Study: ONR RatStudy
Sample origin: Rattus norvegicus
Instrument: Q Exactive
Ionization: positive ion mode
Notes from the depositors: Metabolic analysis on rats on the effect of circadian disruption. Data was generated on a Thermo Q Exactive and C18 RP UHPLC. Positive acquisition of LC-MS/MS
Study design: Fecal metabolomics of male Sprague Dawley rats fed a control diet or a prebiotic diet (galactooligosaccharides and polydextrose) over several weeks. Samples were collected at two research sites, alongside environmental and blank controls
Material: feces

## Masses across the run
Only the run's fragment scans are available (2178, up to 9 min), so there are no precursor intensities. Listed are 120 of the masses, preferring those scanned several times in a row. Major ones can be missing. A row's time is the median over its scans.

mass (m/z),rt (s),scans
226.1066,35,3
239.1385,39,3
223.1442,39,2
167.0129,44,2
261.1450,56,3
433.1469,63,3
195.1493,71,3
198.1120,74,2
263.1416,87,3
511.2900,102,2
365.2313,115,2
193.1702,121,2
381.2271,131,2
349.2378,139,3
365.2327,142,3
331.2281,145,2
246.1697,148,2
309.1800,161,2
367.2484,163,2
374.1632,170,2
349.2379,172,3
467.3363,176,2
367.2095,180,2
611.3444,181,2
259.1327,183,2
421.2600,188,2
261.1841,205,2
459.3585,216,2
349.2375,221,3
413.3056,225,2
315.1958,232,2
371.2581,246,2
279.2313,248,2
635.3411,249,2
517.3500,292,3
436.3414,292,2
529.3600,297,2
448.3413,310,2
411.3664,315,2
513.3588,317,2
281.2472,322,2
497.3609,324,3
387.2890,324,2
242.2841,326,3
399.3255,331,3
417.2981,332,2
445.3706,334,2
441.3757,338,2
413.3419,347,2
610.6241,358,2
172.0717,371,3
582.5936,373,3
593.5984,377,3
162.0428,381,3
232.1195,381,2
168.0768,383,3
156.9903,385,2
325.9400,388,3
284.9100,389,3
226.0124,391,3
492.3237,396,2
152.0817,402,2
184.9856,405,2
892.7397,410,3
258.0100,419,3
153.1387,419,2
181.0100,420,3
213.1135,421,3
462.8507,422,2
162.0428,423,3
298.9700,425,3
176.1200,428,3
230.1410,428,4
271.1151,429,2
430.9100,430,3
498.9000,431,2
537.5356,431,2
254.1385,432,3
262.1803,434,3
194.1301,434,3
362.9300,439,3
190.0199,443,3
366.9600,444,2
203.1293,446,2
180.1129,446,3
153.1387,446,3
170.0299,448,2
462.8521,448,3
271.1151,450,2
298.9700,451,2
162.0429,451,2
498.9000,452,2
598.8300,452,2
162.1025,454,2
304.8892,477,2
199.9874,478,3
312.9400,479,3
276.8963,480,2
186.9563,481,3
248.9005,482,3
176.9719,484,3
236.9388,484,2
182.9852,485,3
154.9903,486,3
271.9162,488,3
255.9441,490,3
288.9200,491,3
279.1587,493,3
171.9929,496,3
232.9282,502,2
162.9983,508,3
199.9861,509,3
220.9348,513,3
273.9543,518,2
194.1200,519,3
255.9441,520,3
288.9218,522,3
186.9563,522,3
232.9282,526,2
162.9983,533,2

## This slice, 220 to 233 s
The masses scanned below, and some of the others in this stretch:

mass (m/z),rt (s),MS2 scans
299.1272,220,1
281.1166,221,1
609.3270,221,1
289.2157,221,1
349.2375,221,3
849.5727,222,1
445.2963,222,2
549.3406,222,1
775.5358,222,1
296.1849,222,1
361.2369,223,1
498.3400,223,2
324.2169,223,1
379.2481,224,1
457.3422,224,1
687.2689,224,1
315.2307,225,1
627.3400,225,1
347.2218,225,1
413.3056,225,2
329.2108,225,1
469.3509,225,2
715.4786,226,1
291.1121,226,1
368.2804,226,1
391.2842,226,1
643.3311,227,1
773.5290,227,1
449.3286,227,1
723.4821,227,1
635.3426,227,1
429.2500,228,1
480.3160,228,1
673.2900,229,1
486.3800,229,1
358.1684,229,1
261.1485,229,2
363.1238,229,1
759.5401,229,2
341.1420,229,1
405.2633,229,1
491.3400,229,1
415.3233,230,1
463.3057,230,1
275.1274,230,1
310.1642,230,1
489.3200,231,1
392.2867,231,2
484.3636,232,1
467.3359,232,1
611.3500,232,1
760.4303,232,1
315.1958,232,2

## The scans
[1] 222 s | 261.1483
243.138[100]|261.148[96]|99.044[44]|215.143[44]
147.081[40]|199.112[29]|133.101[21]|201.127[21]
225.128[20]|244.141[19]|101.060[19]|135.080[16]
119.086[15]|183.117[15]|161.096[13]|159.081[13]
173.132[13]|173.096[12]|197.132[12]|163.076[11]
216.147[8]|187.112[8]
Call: The ion is C16H21O3+.
Assigned peaks: 99.044 C5H7O2+ | 101.060 C5H9O2+ | 119.086 C9H11+ | 133.101 C10H13+ | 135.080 C9H11O+ | 147.081 C10H11O+ | 159.081 C11H11O+ | 161.096 C11H13O+ | 163.076 C10H11O2+ (loss of C6H10O) | 173.096 C12H13O+ (loss of C4H8O2) | 173.132 C13H17+ (loss of C3H4O3) | 183.117 C14H15+ (loss of C2H6O3) | 187.112 C13H15O+ (loss of C3H6O2) | 197.132 C15H17+ (loss of CH2O2 + H2O) | 199.112 C14H15O+ (loss of C2H6O2) | 201.127 C14H17O+ (loss of C2H4O2) | 215.143 C15H19O+ (loss of CH2O2) | 225.128 C16H17O+ (loss of 2 H2O) | 243.138 C16H19O2+ (loss of H2O) | 261.148 precursor

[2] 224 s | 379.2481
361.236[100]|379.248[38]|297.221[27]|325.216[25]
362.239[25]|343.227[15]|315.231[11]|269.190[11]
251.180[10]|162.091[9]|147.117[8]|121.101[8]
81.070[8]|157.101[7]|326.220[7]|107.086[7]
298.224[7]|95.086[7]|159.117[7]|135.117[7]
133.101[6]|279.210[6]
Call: The ion is C22H35O5+.
Assigned peaks: 81.070 C6H9+ | 95.086 C7H11+ | 107.086 C8H11+ | 133.101 C10H13+ | 135.117 C10H15+ | 147.117 C11H15+ | 157.101 C12H13+ | 159.117 C12H15+ | 251.180 C19H23+ | 269.190 C19H25O+ | 279.210 C21H27+ | 297.221 C21H29O+ | 315.231 C21H31O2+ (loss of CH2O2 + H2O) | 325.216 C22H29O2+ (loss of 3 H2O) | 343.227 C22H31O3+ (loss of 2 H2O) | 361.236 C22H33O4+ (loss of H2O) | 379.248 precursor

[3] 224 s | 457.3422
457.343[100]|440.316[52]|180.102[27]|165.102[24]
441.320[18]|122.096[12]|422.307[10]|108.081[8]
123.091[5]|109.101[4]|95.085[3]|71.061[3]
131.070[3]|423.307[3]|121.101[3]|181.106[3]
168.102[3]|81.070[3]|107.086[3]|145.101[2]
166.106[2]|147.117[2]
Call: The ion is C28H45N2O3+.
Assigned peaks: 71.061 C3H7N2+ | 81.070 C6H9+ | 95.085 C7H11+ | 107.086 C8H11+ | 108.081 C7H10N+ | 109.101 C8H13+ | 122.096 C8H12N+ | 123.091 C7H11N2+ | 131.070 C6H11O3+ | 145.101 C11H13+ | 147.117 C11H15+ | 165.102 C9H13N2O+ | 168.102 C9H14NO2+ | 180.102 C10H14NO2+ | 422.307 C28H40NO2+ (loss of H2O + NH3) | 440.316 C28H42NO3+ (loss of NH3) | 457.343 precursor

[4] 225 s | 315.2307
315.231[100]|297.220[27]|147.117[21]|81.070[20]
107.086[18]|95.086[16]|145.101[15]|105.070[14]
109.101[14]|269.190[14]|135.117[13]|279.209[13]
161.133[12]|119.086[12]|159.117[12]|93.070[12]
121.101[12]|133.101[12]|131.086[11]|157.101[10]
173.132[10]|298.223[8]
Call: The ion is C21H31O2+.
Assigned peaks: 81.070 C6H9+ | 93.070 C7H9+ | 95.086 C7H11+ | 105.070 C8H9+ | 107.086 C8H11+ | 109.101 C8H13+ | 119.086 C9H11+ | 131.086 C10H11+ | 133.101 C10H13+ | 135.117 C10H15+ | 145.101 C11H13+ | 147.117 C11H15+ | 157.101 C12H13+ | 159.117 C12H15+ | 161.133 C12H17+ | 173.132 C13H17+ | 269.190 C19H25O+ (loss of C2H6O) | 279.209 C21H27+ (loss of 2 H2O) | 297.220 C21H29O+ (loss of H2O) | 315.231 precursor

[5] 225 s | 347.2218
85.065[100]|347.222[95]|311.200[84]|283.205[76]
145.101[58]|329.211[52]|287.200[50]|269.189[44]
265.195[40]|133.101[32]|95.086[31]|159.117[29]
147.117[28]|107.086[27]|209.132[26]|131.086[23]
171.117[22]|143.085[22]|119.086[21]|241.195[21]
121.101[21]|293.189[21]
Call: The ion is C21H31O4+.
Assigned peaks: 85.065 C5H9O+ | 95.086 C7H11+ | 107.086 C8H11+ | 119.086 C9H11+ | 131.086 C10H11+ | 133.101 C10H13+ | 143.085 C11H11+ | 145.101 C11H13+ | 147.117 C11H15+ | 159.117 C12H15+ | 171.117 C13H15+ | 241.195 C18H25+ | 265.195 C20H25+ | 269.189 C19H25O+ (loss of C2H6O3) | 283.205 C20H27O+ (loss of CH2O2 + H2O) | 287.200 C19H27O2+ (loss of C2H4O2) | 293.189 C21H25O+ (loss of 3 H2O) | 311.200 C21H27O2+ (loss of 2 H2O) | 329.211 C21H29O3+ (loss of H2O) | 347.222 precursor

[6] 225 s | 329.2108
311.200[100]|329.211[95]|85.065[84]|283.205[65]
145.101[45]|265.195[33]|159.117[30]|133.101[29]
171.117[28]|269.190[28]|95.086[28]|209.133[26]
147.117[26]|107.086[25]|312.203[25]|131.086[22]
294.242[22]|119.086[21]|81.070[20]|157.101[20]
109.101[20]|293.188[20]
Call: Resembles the [M+H-H2O]+ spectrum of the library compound (CC1(C(=O)O)CCCC2(C)C1CCC13CC(CCC21)C1(CO)OC31, m/z 317.2111); the precursor differs by +C. (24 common, 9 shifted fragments) That gives C21H29O3+. The link is tentative.
Assigned peaks: 81.070 C6H9+ | 95.086 C7H11+ | 107.086 C8H11+ | 109.101 C8H13+ | 119.086 C9H11+ | 131.086 C10H11+ | 133.101 C10H13+ | 145.101 C11H13+ | 147.117 C11H15+ | 157.101 C12H13+ | 159.117 C12H15+ | 171.117 C13H15+ | 209.133 C16H17+ | 265.195 C20H25+ (loss of CH2O2 + H2O) | 283.205 C20H27O+ (loss of CH2O2) | 293.188 C21H25O+ (loss of 2 H2O) | 311.200 C21H27O2+ (loss of H2O) | 329.211 precursor

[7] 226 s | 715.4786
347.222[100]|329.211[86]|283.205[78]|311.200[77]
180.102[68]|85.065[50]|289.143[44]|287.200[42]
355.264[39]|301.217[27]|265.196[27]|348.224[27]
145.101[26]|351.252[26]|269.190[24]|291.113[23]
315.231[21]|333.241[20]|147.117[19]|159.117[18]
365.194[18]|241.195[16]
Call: Small ions: 159.117 C12H15+, 147.117 C11H15+, 145.101 C11H13+.

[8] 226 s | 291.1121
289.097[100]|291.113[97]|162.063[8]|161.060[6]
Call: Candidate ion formulas, none certain: C10H19N4O4S+, score 0.09.

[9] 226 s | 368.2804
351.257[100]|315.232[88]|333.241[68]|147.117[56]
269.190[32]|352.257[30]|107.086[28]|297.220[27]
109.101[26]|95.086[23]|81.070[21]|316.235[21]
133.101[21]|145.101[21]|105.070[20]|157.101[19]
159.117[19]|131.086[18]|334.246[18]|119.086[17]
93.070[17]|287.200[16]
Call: Best ion formula, uncertain: C21H38NO4+. This spectrum alone may not be enough to confirm it.
Assigned peaks: 81.070 C6H9+ | 93.070 C7H9+ | 95.086 C7H11+ | 105.070 C8H9+ | 107.086 C8H11+ | 109.101 C8H13+ | 119.086 C9H11+ | 131.086 C10H11+ | 133.101 C10H13+ | 145.101 C11H13+ | 147.117 C11H15+ | 157.101 C12H13+ | 159.117 C12H15+ | 269.190 C19H25O+ | 287.200 C19H27O2+ | 297.220 C21H29O+ | 315.232 C21H31O2+ (loss of 2 H2O + NH3) | 333.241 C21H33O3+ (loss of H2O + NH3)

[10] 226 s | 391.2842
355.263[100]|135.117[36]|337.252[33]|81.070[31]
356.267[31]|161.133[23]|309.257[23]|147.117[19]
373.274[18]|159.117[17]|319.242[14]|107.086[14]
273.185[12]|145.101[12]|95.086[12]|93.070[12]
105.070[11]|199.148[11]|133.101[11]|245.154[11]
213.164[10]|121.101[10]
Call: Ion C24H39O4+, likely [M+H]+ of C24H38O4; structure open.
Structure candidates for C24H38O4 [M+H]+, most likely first: 6% 3beta,6beta-Dihydroxychol-4-en-24-oic Acid, CC(CCC(=O)O)C1CCC2C3CC(O)C4=CC(O)CCC4(C)C3CCC12C | 6% 3beta,7beta-Dihydroxychol-5-en-24-oic Acid, CC(CCC(=O)O)C1CCC2C3C(O)C=C4CC(O)CCC4(C)C3CCC12C | 88% something else
Assigned peaks: 81.070 C6H9+ | 93.070 C7H9+ | 95.086 C7H11+ | 105.070 C8H9+ | 107.086 C8H11+ | 133.101 C10H13+ | 135.117 C10H15+ | 145.101 C11H13+ | 147.117 C11H15+ | 159.117 C12H15+ | 161.133 C12H17+ | 199.148 C15H19+ | 213.164 C16H21+ | 245.154 C16H21O2+ | 273.185 C18H25O2+ | 309.257 C23H33+ | 319.242 C24H31+ | 337.252 C24H33O+ (loss of 3 H2O) | 355.263 C24H35O2+ (loss of 2 H2O) | 373.274 C24H37O3+ (loss of H2O)

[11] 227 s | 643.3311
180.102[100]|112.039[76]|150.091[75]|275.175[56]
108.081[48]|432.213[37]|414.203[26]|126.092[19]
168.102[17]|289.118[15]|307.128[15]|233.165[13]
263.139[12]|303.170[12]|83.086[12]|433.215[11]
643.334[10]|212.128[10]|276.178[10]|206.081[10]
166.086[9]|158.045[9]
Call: Small ions: 112.039 C5H6NO2+, 108.081 C7H10N+, 83.086 C6H11+.

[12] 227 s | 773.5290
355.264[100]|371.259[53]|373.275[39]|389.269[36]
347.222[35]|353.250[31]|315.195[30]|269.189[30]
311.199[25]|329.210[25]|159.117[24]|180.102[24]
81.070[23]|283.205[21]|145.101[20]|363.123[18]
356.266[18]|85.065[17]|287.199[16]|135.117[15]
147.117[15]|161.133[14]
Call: Small ions: 161.133 C12H17+, 159.117 C12H15+, 147.117 C11H15+, 145.101 C11H13+, 135.117 C10H15+, 81.070 C6H9+.

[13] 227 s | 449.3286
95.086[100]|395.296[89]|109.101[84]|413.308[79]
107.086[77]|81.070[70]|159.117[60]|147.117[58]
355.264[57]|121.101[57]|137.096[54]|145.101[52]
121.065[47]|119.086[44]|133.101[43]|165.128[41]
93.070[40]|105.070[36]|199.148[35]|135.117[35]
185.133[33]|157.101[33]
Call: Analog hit: 3a,7k-chenodeoxy-cholic-acid | CC(CCC(=O)O)C1CCC2C3C(=O)CC4CC(O)CCC4(C)C3CCC12C | [M+H]+ | delta +58.0419 | +C3H6O. (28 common, 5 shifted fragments) Formula C27H44O5, [M+H]+. The formula is firmer than the structure.
Assigned peaks: 81.070 C6H9+ | 93.070 C7H9+ | 95.086 C7H11+ | 105.070 C8H9+ | 107.086 C8H11+ | 109.101 C8H13+ | 119.086 C9H11+ | 133.101 C10H13+ | 135.117 C10H15+ | 145.101 C11H13+ | 147.117 C11H15+ | 157.101 C12H13+ | 159.117 C12H15+ | 165.128 C11H17O+ | 185.133 C14H17+ | 199.148 C15H19+ | 355.264 C24H35O2+ | 395.296 C27H39O2+ (loss of 3 H2O) | 413.308 C27H41O3+ (loss of 2 H2O)

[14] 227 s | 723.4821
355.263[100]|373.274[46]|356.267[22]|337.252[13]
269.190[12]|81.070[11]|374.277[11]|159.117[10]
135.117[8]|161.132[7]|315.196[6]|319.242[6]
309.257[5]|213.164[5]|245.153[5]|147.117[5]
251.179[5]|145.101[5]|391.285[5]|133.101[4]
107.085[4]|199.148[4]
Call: Best ion formula, uncertain: C42H68NaO8+. Another ion of the same compound would help confirm this.
Assigned peaks: 81.070 C6H9+ | 107.085 C8H11+ | 133.101 C10H13+ | 135.117 C10H15+ | 145.101 C11H13+ | 147.117 C11H15+ | 159.117 C12H15+ | 161.132 C12H17+ | 199.148 C15H19+ | 213.164 C16H21+ | 245.153 C16H21O2+ | 251.179 C19H23+ | 315.196 C20H27O3+

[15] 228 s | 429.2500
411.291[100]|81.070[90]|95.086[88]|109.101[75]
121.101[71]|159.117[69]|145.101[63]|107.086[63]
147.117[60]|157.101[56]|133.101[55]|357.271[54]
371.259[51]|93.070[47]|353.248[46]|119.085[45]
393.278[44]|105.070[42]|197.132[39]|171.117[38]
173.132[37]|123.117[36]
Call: Small ions: 173.132 C13H17+, 171.117 C13H15+, 159.117 C12H15+, 157.101 C12H13+, 147.117 C11H15+, 145.101 C11H13+, 133.101 C10H13+, 123.117 C9H15+, 119.085 C9H11+, 109.101 C8H13+, 107.086 C8H11+, 105.070 C8H9+, 95.086 C7H11+, 93.070 C7H9+, 81.070 C6H9+.

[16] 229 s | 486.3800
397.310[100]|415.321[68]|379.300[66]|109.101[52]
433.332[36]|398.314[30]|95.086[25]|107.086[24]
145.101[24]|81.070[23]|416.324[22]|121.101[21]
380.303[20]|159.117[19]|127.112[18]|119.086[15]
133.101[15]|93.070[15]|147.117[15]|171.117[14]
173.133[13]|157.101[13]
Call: Ion C27H52NO6+, likely [M+NH4]+ of C27H48O6; structure open.
Assigned peaks: 81.070 C6H9+ | 93.070 C7H9+ | 95.086 C7H11+ | 107.086 C8H11+ | 109.101 C8H13+ | 119.086 C9H11+ | 127.112 C8H15O+ | 133.101 C10H13+ | 145.101 C11H13+ | 147.117 C11H15+ | 157.101 C12H13+ | 159.117 C12H15+ | 171.117 C13H15+ | 173.133 C13H17+ | 397.310 C27H41O2+ | 415.321 C27H43O3+ | 433.332 C27H45O4+ (loss of 2 H2O + NH3)

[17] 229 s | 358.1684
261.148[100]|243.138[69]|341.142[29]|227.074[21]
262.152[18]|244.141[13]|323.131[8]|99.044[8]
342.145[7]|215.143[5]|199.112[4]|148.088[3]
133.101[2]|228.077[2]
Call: Ion C17H28NO5S+, likely [M+NH4]+ of C17H24O5S; structure open.
Assigned peaks: 99.044 C5H7O2+ | 199.112 C14H15O+ | 215.143 C15H19O+ | 227.074 C11H15O3S+ | 243.138 C16H19O2+ | 261.148 C16H21O3+ | 323.131 C17H23O4S+ (loss of H2O + NH3) | 341.142 C17H25O5S+ (loss of NH3)

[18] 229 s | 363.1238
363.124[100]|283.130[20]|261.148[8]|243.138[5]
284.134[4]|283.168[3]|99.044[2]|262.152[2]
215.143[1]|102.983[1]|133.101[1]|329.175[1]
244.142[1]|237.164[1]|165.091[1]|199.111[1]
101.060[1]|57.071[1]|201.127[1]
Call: Comes out with scan 17, and the two masses fit one molecule, C17H24O5S, as [M+NH4]+ there and [M+Na]+ here. So this ion is probably C17H24NaO5S+.
Assigned peaks: 99.044 C5H7O2+ | 102.983 CH4NaO2S+ | 133.101 C10H13+ | 215.143 C15H19O+ | 261.148 C16H21O3+ | 283.130 C16H20NaO3+ (loss of CH4O2S) | 283.168 C17H24NaO2+ (loss of SO3) | 363.124 precursor

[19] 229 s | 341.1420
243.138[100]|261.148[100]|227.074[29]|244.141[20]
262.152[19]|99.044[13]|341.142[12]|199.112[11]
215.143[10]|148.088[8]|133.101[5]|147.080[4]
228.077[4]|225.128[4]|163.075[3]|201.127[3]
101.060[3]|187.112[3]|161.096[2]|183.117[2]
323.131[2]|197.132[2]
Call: Elutes with scan 17, and the two masses fit one molecule, C17H24O5S, as [M+NH4]+ there and [M+H]+ here. That would make the ion C17H25O5S+.
Assigned peaks: 99.044 C5H7O2+ | 133.101 C10H13+ | 199.112 C14H15O+ | 215.143 C15H19O+ | 227.074 C11H15O3S+ | 243.138 C16H19O2+ | 261.148 C16H21O3+ (loss of CH4O2S) | 341.142 precursor

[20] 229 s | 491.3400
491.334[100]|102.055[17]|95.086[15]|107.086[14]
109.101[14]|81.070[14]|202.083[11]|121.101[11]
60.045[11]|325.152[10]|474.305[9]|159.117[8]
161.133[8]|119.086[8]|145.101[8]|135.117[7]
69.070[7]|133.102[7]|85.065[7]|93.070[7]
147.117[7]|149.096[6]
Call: Best ion formula, uncertain: C29H47O6+. Another ion of the same compound would help confirm this.
Assigned peaks: 69.070 C5H9+ | 81.070 C6H9+ | 85.065 C5H9O+ | 93.070 C7H9+ | 95.086 C7H11+ | 107.086 C8H11+ | 109.101 C8H13+ | 119.086 C9H11+ | 133.102 C10H13+ | 135.117 C10H15+ | 145.101 C11H13+ | 147.117 C11H15+ | 149.096 C10H13O+ | 159.117 C12H15+ | 161.133 C12H17+ | 491.334 precursor

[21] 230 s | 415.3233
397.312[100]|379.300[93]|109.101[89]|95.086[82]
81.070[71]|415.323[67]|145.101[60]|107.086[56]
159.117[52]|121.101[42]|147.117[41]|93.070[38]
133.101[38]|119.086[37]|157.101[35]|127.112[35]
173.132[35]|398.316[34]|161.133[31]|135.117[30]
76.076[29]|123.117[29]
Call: Best ion formula, uncertain: C27H43O3+. This scan alone may not settle the call.
Assigned peaks: 81.070 C6H9+ | 93.070 C7H9+ | 95.086 C7H11+ | 107.086 C8H11+ | 109.101 C8H13+ | 119.086 C9H11+ | 123.117 C9H15+ | 127.112 C8H15O+ | 133.101 C10H13+ | 135.117 C10H15+ | 145.101 C11H13+ | 147.117 C11H15+ | 157.101 C12H13+ | 159.117 C12H15+ | 161.133 C12H17+ | 173.132 C13H17+ | 379.300 C27H39O+ (loss of 2 H2O) | 397.312 C27H41O2+ (loss of H2O) | 415.323 precursor

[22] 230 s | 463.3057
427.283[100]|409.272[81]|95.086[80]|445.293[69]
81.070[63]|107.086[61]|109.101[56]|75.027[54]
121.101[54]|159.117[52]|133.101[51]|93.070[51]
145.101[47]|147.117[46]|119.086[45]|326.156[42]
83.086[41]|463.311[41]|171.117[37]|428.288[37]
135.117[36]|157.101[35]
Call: The ion is C27H43O6+.
Assigned peaks: 81.070 C6H9+ | 83.086 C6H11+ | 93.070 C7H9+ | 95.086 C7H11+ | 107.086 C8H11+ | 109.101 C8H13+ | 119.086 C9H11+ | 133.101 C10H13+ | 135.117 C10H15+ | 145.101 C11H13+ | 147.117 C11H15+ | 157.101 C12H13+ | 159.117 C12H15+ | 171.117 C13H15+ | 409.272 C27H37O3+ (loss of 3 H2O) | 427.283 C27H39O4+ (loss of 2 H2O) | 445.293 C27H41O5+ (loss of H2O)

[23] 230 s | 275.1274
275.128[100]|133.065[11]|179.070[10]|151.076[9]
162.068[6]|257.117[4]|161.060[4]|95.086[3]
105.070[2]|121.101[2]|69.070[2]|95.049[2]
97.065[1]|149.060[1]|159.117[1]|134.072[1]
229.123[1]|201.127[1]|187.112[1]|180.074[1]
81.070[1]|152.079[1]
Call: The ion is C16H19O4+.
Assigned peaks: 69.070 C5H9+ | 81.070 C6H9+ | 95.049 C6H7O+ | 95.086 C7H11+ | 97.065 C6H9O+ | 105.070 C8H9+ | 133.065 C9H9O+ | 134.072 C9H10O+• | 149.060 C9H9O2+ | 151.076 C9H11O2+ | 159.117 C12H15+ | 161.060 C10H9O2+ | 162.068 C10H10O2+• | 179.070 C10H11O3+ (loss of C6H8O) | 187.112 C13H15O+ (loss of C3H4O3) | 201.127 C14H17O+ (loss of C2H2O3) | 229.123 C15H17O2+ (loss of CH2O2) | 257.117 C16H17O3+ (loss of H2O) | 275.128 precursor

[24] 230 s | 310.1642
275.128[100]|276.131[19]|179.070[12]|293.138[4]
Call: Best ion formula, uncertain: C16H24NO5+.
Assigned peaks: 179.070 C10H11O3+ | 275.128 C16H19O4+ (loss of H2O + NH3) | 293.138 C16H21O5+ (loss of NH3)

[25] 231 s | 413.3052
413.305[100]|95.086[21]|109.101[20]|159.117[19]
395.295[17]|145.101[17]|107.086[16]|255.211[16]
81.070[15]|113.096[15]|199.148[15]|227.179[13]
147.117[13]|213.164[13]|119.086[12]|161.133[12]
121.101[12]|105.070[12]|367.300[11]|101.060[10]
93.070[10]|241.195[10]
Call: Comes out with scan 13, and together they fit one molecule, C27H44O5, as [M+H]+ there and [M+H-2H2O]+ here. So this ion is probably C27H41O3+.
Assigned peaks: 95.086 C7H11+ | 105.070 C8H9+ | 107.086 C8H11+ | 109.101 C8H13+ | 119.086 C9H11+ | 145.101 C11H13+ | 147.117 C11H15+ | 159.117 C12H15+ | 161.133 C12H17+ | 199.148 C15H19+ | 213.164 C16H21+ | 227.179 C17H23+ | 241.195 C18H25+ | 255.211 C19H27+ | 367.300 C26H39O+ (loss of CH2O2) | 395.295 C27H39O2+ (loss of H2O) | 413.305 precursor

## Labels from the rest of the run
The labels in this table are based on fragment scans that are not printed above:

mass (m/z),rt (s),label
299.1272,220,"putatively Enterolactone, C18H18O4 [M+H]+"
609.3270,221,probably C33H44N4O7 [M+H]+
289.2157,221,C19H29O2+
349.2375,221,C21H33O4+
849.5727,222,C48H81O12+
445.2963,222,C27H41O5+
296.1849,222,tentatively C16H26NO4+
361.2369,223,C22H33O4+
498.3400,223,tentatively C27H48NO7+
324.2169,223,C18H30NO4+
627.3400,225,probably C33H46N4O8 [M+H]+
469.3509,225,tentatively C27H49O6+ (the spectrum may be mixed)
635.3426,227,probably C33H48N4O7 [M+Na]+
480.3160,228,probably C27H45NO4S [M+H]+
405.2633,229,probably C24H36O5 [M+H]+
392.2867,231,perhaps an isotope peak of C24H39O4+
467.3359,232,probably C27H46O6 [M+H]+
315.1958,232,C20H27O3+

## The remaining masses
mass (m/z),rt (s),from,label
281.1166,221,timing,probably [M+H-H2O]+ of the molecule that gives 299.1272 (putatively Enterolactone)
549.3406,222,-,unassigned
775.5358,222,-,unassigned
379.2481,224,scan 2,C22H35O5+
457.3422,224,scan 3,C28H45N2O3+
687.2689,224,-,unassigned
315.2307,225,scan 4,C21H31O2+
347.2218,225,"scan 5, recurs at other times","C21H31O4+ (perhaps background, or a peak's tail)"
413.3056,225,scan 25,C27H41O3+
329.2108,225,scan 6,C21H29O3+
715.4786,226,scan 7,unassigned
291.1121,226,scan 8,unassigned
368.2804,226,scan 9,tentatively C21H38NO4+
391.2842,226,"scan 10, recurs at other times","probably C24H38O4 [M+H]+ (perhaps background, or a peak's tail)"
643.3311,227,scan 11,unassigned
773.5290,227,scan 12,unassigned
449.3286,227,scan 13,probably C27H44O5 [M+H]+
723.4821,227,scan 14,tentatively C42H68NaO8+
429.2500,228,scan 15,unassigned
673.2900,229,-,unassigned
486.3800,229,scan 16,probably C27H48O6 [M+NH4]+
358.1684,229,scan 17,probably C17H24O5S [M+NH4]+
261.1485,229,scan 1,C16H21O3+
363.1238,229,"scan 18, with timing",probably [M+Na]+ of the molecule that gives 358.1684 (C17H24O5S)
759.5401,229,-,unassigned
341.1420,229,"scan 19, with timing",probably [M+H]+ of the molecule that gives 358.1684 (C17H24O5S)
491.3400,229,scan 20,tentatively C29H47O6+
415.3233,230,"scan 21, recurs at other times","tentatively C27H43O3+ (perhaps background, or a peak's tail)"
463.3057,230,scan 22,C27H43O6+
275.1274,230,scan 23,C16H19O4+
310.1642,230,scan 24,tentatively C16H24NO5+
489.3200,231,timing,probably [M+Na]+ of the molecule that gives 467.3359 (C27H46O6)
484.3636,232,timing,probably [M+NH4]+ of the molecule that gives 467.3359 (C27H46O6)
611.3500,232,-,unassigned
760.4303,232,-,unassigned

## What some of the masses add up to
- At 220 s, 2 masses probably come from one molecule, putatively Enterolactone (C18H18O4): 299.1272 [M+H]+ and 281.1166 [M+H-H2O]+.
- At 229 s, 3 masses probably come from one molecule, C17H24O5S: 358.1684 [M+NH4]+, 341.1420 [M+H]+ and 363.1238 [M+Na]+.
- At 232 s, 3 masses probably come from one molecule, C27H46O6: 467.3359 [M+H]+, 489.3200 [M+Na]+ and 484.3636 [M+NH4]+.